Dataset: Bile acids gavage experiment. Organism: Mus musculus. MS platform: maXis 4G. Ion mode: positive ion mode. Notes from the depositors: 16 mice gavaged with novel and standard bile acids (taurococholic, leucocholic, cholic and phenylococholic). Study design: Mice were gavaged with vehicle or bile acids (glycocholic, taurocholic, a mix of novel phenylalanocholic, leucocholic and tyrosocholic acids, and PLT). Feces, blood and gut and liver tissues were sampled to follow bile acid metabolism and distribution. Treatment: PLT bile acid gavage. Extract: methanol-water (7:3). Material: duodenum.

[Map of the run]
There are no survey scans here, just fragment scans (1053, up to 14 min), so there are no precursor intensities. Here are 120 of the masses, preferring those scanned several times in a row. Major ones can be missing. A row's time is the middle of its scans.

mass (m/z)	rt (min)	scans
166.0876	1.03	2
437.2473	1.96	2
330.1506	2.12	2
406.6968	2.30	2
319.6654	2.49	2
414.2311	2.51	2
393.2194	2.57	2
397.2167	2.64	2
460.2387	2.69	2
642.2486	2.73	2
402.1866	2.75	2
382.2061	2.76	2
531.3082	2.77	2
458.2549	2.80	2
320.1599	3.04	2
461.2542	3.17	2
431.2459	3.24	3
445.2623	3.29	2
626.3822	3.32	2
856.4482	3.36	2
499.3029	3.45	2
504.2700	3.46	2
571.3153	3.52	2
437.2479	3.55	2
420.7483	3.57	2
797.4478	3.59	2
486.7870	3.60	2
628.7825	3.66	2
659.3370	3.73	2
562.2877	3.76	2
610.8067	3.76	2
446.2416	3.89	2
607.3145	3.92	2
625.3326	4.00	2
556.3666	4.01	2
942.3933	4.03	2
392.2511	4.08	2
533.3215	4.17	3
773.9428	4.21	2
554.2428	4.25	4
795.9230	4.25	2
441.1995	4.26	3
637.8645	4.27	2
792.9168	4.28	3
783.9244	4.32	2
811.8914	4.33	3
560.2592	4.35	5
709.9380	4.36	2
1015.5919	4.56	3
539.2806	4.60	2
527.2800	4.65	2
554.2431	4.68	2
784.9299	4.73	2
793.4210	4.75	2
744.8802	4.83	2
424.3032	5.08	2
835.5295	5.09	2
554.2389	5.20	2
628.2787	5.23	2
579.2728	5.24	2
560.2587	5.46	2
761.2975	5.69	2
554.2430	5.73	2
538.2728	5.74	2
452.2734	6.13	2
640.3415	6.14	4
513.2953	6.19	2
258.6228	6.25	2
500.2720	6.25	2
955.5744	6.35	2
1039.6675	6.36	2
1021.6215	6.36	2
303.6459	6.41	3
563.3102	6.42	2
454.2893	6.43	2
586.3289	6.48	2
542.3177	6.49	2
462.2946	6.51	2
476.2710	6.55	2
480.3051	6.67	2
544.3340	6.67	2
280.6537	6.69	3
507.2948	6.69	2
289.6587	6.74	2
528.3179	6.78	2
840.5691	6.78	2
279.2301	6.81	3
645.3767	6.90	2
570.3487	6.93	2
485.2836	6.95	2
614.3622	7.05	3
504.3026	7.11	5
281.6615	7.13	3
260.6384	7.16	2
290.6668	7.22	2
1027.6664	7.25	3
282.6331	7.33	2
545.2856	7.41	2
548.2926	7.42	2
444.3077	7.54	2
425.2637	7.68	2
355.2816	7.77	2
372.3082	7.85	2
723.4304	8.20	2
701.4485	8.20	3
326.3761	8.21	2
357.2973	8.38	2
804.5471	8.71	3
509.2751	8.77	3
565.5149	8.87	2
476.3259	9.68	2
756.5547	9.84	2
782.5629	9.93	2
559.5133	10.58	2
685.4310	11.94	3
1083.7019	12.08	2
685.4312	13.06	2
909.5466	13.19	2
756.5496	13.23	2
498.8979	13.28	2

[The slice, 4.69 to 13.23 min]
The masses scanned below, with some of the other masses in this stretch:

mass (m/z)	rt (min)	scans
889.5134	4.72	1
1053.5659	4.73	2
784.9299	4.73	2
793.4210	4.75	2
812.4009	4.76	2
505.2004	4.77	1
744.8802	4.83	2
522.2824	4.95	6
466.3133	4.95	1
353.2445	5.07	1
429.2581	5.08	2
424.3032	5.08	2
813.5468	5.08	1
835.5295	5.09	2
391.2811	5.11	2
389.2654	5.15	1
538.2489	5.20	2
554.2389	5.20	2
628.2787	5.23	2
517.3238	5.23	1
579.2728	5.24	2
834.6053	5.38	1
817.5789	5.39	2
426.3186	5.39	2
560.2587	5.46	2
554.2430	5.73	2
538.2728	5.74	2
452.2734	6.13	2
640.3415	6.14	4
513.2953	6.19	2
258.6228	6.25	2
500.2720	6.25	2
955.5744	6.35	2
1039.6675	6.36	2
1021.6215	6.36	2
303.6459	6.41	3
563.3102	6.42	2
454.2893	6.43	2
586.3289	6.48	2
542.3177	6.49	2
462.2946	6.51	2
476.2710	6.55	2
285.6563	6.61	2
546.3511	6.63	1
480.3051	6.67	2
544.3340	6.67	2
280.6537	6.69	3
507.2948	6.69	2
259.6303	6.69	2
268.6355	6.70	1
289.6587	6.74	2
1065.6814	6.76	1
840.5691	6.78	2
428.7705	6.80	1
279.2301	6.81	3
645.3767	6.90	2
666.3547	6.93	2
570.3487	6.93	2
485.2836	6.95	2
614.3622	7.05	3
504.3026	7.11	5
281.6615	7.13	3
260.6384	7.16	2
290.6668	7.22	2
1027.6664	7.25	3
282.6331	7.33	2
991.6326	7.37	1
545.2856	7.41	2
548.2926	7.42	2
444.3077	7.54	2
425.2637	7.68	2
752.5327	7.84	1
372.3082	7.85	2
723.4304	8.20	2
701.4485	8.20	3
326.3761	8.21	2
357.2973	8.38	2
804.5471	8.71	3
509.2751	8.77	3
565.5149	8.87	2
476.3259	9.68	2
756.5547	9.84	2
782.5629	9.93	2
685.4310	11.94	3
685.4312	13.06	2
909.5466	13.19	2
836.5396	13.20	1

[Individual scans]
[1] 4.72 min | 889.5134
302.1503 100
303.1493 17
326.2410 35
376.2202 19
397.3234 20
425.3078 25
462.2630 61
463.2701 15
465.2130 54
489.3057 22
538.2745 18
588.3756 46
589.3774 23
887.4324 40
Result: C47H69N8O9+; most likely C47H68N8O9 as [M+H]+. No structure assigned. Estimated probability 0.72. Likely class: Polypeptides.
Peak assignments:
538.2745 C26H40N3O9+
376.2202 C15H30N5O6+
326.2410 C12H32N5O5+
303.1493 C20H19N2O+
302.1503 C16H20N3O3+
Chance of each structure for C47H68N8O9 [M+H]+:
CC(C)CC(N)C(=O)NC(CC(C)C)C(=O)NC(C(=O)NC(C(=O)NC(Cc1ccc(O)cc1)C(=O)N1CCCC1C(=O)NC(Cc1c[nH]c2ccccc12)C(=O)O)C(C)C)C(C)C, p=43%
none of these, p=57%

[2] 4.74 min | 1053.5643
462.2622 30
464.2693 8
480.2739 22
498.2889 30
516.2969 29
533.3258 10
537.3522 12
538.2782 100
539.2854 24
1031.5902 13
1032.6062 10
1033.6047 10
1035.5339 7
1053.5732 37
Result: Ion formula C52H90N2NaO14S2+; adduct and structure open. Some main peaks are unassigned, so the spectrum may be mixed.

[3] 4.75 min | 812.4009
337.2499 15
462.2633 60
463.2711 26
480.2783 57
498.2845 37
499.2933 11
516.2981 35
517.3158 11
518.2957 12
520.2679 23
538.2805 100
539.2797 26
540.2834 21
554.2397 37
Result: Tentative composition C40H62NO16+. A better scan would help confirm this. Estimated probability 0.78.
Peak assignments:
554.2397 C27H38O12+•
538.2805 C28H42O10+•
520.2679 C28H40O9+•
518.2957 C25H44NO10+
517.3158 C30H45O7+
516.2981 C29H42NO7+
498.2845 C29H40NO6+
480.2783 C22H42NO10+
463.2711 C26H39O7+
462.2633 C26H38O7+•

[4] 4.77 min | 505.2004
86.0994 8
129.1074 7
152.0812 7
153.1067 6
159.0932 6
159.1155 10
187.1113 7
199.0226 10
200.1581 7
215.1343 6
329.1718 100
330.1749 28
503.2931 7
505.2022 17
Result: Tentative composition C24H34NaO10+. Estimated probability 0.80.
Peak assignments:
505.2022 C24H34NaO10+ precursor
329.1718 C18H26NaO4+ (loss of C6H8O6)
199.0226 C6H8NaO6+
187.1113 C13H15O+

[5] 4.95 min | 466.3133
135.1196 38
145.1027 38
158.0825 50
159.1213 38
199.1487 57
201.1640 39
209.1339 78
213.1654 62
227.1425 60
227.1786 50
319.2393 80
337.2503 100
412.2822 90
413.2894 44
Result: Ion formula C26H44NO6+; adduct and structure open. Estimated probability 0.98. Likely class: Steroids and steroid derivatives. A better scan would help confirm this.
Peak assignments:
413.2894 C23H41O6+ (loss of C3H3N)
412.2822 C23H40O6+•
227.1786 C17H23+
227.1425 C16H19O+
213.1654 C16H21+
209.1339 C16H17+
201.1640 C15H21+
199.1487 C15H19+

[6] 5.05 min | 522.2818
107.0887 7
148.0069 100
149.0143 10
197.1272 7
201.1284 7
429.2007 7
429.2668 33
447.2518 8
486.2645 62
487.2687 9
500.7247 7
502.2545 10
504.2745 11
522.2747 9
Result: C26H45NNaO6S+; most likely C26H45NO6S as [M+Na]+. No structure assigned. Estimated probability 0.73. Likely class: Steroids and steroid derivatives.
Peak assignments:
504.2745 C26H43NNaO5S+ (loss of H2O)
201.1284 C14H17O+
148.0069 C4H6NO3S+
Chance of each structure for C26H45NO6S [M+Na]+:
Taurodeoxycholic acid, CC(CCC(=O)NCCS(=O)(=O)O)C1CCC2C3CCC4CC(O)CCC4(C)C3CC(O)C12C, p=23%
CC(CCC(=O)NCCS(=O)(=O)O)C1CCC2C1C(C)CC1C2C(O)CC2CC(O)CCC21C, p=4%
none of these, p=73%

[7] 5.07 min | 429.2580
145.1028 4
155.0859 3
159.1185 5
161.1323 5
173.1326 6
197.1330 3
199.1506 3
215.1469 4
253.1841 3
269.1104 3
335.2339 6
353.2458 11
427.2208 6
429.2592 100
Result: Ion formula C24H38NaO5+; adduct and structure open.

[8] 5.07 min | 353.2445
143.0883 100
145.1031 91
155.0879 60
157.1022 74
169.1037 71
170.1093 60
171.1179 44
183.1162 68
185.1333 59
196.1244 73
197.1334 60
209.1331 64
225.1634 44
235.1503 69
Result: Ion formula C24H33O2+; adduct and structure open. Estimated probability 1.00.
Peak assignments:
225.1634 C17H21+ (loss of C7H12O2)
209.1331 C16H17+ (loss of C8H16O2)
197.1334 C15H17+ (loss of C9H16O2)
196.1244 C15H16+•
185.1333 C14H17+ (loss of C10H16O2)
183.1162 C14H15+ (loss of C10H18O2)
171.1179 C13H15+ (loss of C11H18O2)
170.1093 C13H14+•
157.1022 C12H13+ (loss of C12H20O2)

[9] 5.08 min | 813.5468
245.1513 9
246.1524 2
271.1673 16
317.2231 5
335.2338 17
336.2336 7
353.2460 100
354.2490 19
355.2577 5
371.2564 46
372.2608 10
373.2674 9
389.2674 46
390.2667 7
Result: Ion formula C48H77O10+; adduct and structure open. A better scan would help confirm this. Estimated probability 0.98.
Peak assignments:
389.2674 C24H37O4+
371.2564 C24H35O3+
353.2460 C24H33O2+

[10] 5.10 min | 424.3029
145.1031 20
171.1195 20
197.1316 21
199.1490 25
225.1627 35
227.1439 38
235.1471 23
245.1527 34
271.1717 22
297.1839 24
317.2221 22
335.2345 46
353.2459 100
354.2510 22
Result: Ion formula C24H42NO5+; adduct and structure open.

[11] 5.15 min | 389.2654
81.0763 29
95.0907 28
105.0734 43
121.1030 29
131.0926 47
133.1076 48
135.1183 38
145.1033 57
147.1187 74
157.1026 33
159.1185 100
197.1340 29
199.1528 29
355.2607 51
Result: Ion formula C24H37O4+; adduct and structure open. A better scan would help confirm this. Some main peaks are unassigned, so the spectrum may be mixed.

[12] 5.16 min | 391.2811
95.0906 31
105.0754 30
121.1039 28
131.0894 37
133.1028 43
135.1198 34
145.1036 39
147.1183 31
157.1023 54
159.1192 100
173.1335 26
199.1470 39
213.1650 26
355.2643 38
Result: Ion formula C24H39O4+; adduct and structure open. Some main peaks are unassigned, so the spectrum may be mixed.

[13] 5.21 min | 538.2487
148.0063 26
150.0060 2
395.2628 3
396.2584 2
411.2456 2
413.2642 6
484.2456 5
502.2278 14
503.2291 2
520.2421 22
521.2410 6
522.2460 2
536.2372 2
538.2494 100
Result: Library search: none. Candidate ion formulas, none certain: C30H34F2N3O4+ 0.19; C27H35F3N3O5+ 0.11. Losses from the precursor: H2O to 520.2421.

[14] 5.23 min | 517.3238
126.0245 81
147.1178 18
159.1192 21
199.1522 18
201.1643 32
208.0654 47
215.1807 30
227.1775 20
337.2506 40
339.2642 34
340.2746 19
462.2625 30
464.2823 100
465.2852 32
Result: [M+NH4]+ of C26H45NO6S; probably Taurodeoxycholic acid, CC(CCC(=O)NCCS(=O)(=O)O)C1CCC2C3CCC4CC(O)CCC4(C)C3CC(O)C12C or a near isomer. Estimated probability 0.82.
Peak assignments:
464.2823 C26H42NO4S+ (loss of 2 H2O + NH3)
339.2642 C19H35N2O3+ (loss of C7H14O3S)
215.1807 C16H23+
208.0654 C7H14NO4S+
201.1643 C15H21+
199.1522 C12H23S+
147.1178 C11H15+
126.0245 C5H6N2S+•
Chance of each structure for C26H45NO6S [M+NH4]+:
Taurodeoxycholic acid, CC(CCC(=O)NCCS(=O)(=O)O)C1CCC2C3CCC4CC(O)CCC4(C)C3CC(O)C12C, p=42%
CC(CCC(=O)NCCS(=O)(=O)O)C1CCC2C3C(O)CC4CCCCC4(C)C3CC(O)C12C, p=5%
CC(CCC(=O)NCCS(=O)(=O)O)C1CCC2C1C(C)CC1C2C(O)CC2CC(O)CCC21C, p=4%
none of these, p=49%

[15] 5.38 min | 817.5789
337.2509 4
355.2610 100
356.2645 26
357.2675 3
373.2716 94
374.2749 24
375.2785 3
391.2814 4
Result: Ion formula C48H81O10+; adduct and structure open. A better scan would help confirm this.

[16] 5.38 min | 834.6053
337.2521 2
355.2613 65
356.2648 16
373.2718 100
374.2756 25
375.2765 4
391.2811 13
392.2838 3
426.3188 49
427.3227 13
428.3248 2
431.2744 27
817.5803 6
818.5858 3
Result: Ion formula C48H84NO10+; adduct and structure open.

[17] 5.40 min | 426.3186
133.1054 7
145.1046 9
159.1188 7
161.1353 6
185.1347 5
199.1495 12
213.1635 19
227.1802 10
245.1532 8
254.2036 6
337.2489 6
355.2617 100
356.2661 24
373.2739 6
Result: C24H44NO5+; most likely C24H40O5 as [M+NH4]+. No structure assigned. Estimated probability 0.89. Likely class: Steroids and steroid derivatives. A better scan would help confirm this.
Peak assignments:
373.2739 C24H37O3+ (loss of 2 H2O + NH3)
355.2617 C24H35O2+
227.1802 C17H23+
213.1635 C16H21+
199.1495 C15H19+
Chance of each structure for C24H40O5 [M+NH4]+:
Muricholic acid, CC(CCC(=O)O)C1CCC2C3C(O)C(O)C4CC(O)CCC4(C)C3CCC12C, p=12%
avicholic acid, CC(CCC(=O)O)C1C(O)CC2C3C(O)CC4CC(O)CCC4(C)C3CCC21C, p=8%
cholic acid, CC(CCC(=O)O)C1CCC2C3C(O)CC4CC(O)CCC4(C)C3CC(O)C12C, p=8%
1beta,3alpha,7alpha-Trihydroxy-5beta-cholan-24-oic Acid, CC(CCC(=O)O)C1CCC2C3C(O)CC4CC(O)CC(O)C4(C)C3CCC12C, p=6%
none of these, p=66%

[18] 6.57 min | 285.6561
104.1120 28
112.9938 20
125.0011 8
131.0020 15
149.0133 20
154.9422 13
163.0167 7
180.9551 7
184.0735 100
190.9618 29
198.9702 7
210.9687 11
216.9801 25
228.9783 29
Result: Reads as inorganic or metal-containing ion. A better scan would help confirm this. Estimated probability 0.77.

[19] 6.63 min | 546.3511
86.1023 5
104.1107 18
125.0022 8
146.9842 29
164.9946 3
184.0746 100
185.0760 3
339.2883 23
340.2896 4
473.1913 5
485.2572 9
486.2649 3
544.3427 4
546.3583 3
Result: Tentatively the lipid LPC 20:3 (C28H52NO7P, [M+H]+). Estimated probability 0.70.
Peak assignments:
546.3583 C28H53NO7P+ precursor
339.2883 C21H39O3+
184.0746 C5H15NO4P+
146.9842 C4H4O4P+

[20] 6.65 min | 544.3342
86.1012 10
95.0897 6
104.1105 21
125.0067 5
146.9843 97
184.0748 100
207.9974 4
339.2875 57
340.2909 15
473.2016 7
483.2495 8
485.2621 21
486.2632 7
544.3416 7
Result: Ion formula C26H52NNaO7P+; adduct and structure open. Estimated probability 0.94. Likely class: Glycerophospholipids. A better scan would help confirm this.
Peak assignments:
544.3416 C26H52NNaO7P+ precursor
485.2621 C23H43NaO7P+ (loss of C3H9N)
339.2875 C19H40NaO3+
146.9843 C4H4O4P+

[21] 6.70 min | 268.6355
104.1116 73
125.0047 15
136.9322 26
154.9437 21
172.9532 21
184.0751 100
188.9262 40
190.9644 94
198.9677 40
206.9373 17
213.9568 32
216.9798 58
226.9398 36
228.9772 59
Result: Reads as inorganic or metal-containing ion. Estimated probability 0.80.

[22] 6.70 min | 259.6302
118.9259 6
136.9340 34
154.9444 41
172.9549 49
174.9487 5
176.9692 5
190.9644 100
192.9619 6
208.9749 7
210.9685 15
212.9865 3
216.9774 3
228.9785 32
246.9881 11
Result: Reads as inorganic or metal-containing ion. Estimated probability 0.80.

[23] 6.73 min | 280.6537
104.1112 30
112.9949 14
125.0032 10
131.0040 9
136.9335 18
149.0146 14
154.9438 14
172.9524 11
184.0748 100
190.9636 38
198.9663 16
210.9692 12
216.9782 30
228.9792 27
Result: Reads as inorganic or metal-containing ion. A better scan would help confirm this. Estimated probability 0.78.

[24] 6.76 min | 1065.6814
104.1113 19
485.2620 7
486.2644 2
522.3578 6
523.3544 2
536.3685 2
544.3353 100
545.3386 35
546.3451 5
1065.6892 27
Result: Ion formula C52H104N2NaO14P2+; adduct and structure open. Some main peaks are unassigned, so the spectrum may be mixed.

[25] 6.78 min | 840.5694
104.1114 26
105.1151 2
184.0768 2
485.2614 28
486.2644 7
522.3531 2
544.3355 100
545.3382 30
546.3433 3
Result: Tentatively the lipid PC 36:2;O2 (C44H84NO10P, [M+Na]+). Another ion of the same compound would help confirm this. Estimated probability 0.61.
Peak assignments:
544.3355 C26H52NNaO7P+

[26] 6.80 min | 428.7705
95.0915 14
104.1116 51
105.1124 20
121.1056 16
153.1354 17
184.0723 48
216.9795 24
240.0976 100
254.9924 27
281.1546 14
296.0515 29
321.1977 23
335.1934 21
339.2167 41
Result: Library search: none. No confident formula.

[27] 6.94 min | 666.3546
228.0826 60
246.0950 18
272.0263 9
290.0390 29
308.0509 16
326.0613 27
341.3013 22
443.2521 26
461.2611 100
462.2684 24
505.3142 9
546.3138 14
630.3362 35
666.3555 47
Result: C29H58NNaO12P+; most likely C29H58NO12P as [M+Na]+. No structure assigned. Estimated probability 0.95. Likely class: Glycerophospholipids.
Peak assignments:
666.3555 C29H58NNaO12P+ precursor
290.0390 C8H14NNaO7P+
246.0950 C8H17NNaO6+
228.0826 C17H10N+
Chance of each structure for C29H58NO12P [M+Na]+:
CCCCCCCCCCCCCCCCCC(=O)OCC(O)COP(=O)(O)OCCNCC1(O)OCC(O)C(O)C1O, p=18%
CCCCCCCCCCCCCCCCCC(=O)OCC(O)COP(=O)(O)OCCNC1OC(CO)C(O)C(O)C1O (in silico), p=13%
CCCCCCCCCCCCCCCCCC(=O)OC(CO)COP(=O)(O)OCCNCC1(O)OCC(O)C(O)C1O, p=6%
CCCCCCCCCCCCCCCCCC(=O)OCC(O)COP(=O)(O)OCCNC(C=O)C(O)C(O)C(O)CO (in silico), p=3%
none of these, p=60%

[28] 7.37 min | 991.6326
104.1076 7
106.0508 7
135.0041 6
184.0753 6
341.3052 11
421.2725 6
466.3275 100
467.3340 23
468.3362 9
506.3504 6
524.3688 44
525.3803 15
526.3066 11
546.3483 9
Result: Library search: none. No confident formula. Fragments with one fitting formula: 106.0508 C3H8NO3+, 104.1076 C5H14NO+.

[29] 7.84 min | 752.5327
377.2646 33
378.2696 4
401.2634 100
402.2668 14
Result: Tentative composition C43H77NO7P+. The selected precursor is its M+2 isotope peak. Estimated probability 0.57.

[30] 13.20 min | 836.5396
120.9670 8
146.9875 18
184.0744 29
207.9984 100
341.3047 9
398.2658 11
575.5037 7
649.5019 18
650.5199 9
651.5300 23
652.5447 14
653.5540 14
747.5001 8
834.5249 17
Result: Probably PS 40:6, C46H78NO10P, as [M+H]+. Another ion of the same compound would help confirm this. Estimated probability 0.71.
Peak assignments:
653.5540 C43H73O4+ (loss of C3H6NO6P)
652.5447 C39H75NO4P+ (loss of C7H4O6)
649.5019 C39H69O7+ (loss of C7H10NO3P)
575.5037 C37H67O4+
398.2658 C18H41NO6P+
341.3047 C21H41O3+
184.0744 C5H15NO4P+

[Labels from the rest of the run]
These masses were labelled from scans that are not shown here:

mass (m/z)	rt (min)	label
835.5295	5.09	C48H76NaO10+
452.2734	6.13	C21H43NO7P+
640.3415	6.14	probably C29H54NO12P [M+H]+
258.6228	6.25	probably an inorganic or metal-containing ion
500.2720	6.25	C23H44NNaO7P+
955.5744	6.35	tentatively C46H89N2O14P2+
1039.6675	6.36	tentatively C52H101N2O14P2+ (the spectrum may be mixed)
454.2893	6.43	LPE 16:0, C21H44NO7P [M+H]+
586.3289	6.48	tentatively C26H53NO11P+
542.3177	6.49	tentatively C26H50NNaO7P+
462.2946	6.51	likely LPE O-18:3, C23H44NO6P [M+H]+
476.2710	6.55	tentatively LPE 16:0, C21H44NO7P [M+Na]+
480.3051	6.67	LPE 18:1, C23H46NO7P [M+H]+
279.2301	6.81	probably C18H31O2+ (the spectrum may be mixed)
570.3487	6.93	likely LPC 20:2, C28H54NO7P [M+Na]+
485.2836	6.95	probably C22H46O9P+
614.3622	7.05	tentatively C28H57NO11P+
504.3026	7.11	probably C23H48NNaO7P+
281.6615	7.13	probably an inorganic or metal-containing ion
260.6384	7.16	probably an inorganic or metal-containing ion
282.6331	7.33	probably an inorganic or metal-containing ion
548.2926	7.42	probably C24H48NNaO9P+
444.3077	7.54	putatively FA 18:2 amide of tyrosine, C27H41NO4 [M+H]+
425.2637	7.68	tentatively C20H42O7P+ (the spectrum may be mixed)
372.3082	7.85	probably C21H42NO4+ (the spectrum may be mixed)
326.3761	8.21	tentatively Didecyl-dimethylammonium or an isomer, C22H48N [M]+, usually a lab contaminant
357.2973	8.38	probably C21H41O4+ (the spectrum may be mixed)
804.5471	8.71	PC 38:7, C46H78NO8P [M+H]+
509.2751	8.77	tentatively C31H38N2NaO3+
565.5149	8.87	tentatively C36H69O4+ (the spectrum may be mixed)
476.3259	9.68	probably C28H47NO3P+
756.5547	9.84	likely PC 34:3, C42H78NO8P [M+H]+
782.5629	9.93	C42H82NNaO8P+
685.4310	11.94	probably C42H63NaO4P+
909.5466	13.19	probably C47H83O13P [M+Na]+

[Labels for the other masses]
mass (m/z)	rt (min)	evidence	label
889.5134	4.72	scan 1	probably C47H68N8O9 [M+H]+
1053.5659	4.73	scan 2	probably C52H90N2NaO14S2+ (the spectrum may be mixed)
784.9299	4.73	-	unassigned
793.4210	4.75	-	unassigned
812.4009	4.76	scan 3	tentatively C40H62NO16+
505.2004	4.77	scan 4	tentatively C24H34NaO10+
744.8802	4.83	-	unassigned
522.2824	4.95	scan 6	probably C26H45NO6S [M+Na]+
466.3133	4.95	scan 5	probably C26H44NO6+
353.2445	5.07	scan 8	C24H33O2+
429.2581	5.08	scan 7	probably C24H38NaO5+
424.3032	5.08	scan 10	probably C24H42NO5+
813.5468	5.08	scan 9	probably C48H77O10+
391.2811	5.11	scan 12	probably C24H39O4+ (the spectrum may be mixed)
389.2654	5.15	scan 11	probably C24H37O4+ (the spectrum may be mixed)
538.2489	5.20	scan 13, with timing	probably [M+K]+ of the molecule that gives 517.3238 (likely Taurodeoxycholic acid or an isomer)
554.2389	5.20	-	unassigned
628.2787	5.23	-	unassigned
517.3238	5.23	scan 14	likely Taurodeoxycholic acid or an isomer, C26H45NO6S [M+NH4]+
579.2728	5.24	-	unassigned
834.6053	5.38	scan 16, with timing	probably [2M+NH4]+ of the molecule that gives 426.3186 (C24H40O5)
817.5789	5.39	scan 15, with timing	probably [2M+H]+ of the molecule that gives 426.3186 (C24H40O5)
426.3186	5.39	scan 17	probably C24H40O5 [M+NH4]+
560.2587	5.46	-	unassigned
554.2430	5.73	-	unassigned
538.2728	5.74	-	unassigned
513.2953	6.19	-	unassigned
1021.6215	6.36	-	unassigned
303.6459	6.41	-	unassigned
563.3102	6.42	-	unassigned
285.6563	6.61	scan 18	probably an inorganic or metal-containing ion
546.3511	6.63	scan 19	tentatively LPC 20:3, C28H52NO7P [M+H]+
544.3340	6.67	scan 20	probably C26H52NNaO7P+
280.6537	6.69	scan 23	probably an inorganic or metal-containing ion
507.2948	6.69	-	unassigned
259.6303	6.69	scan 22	probably an inorganic or metal-containing ion
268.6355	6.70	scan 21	probably an inorganic or metal-containing ion
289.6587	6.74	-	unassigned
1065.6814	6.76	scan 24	probably C52H104N2NaO14P2+ (the spectrum may be mixed)
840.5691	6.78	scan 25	tentatively PC 36:2;O2, C44H84NO10P [M+Na]+
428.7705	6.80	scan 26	unassigned
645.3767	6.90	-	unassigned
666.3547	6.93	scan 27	probably C29H58NO12P [M+Na]+
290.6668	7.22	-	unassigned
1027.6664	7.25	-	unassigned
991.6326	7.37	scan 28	unassigned
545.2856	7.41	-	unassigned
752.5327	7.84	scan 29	perhaps an isotope peak of C43H77NO7P+
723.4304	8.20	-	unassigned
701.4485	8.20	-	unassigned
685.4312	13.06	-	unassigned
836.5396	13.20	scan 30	likely PS 40:6, C46H78NO10P [M+H]+

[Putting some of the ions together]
- At 5.23 min, 2 masses probably come from one molecule, likely Taurodeoxycholic acid or an isomer (C26H45NO6S): 517.3238 [M+NH4]+ and 538.2489 [M+K]+.
- At 5.39 min, 3 masses probably come from one molecule, C24H40O5: 426.3186 [M+NH4]+, 817.5789 [2M+H]+ and 834.6053 [2M+NH4]+.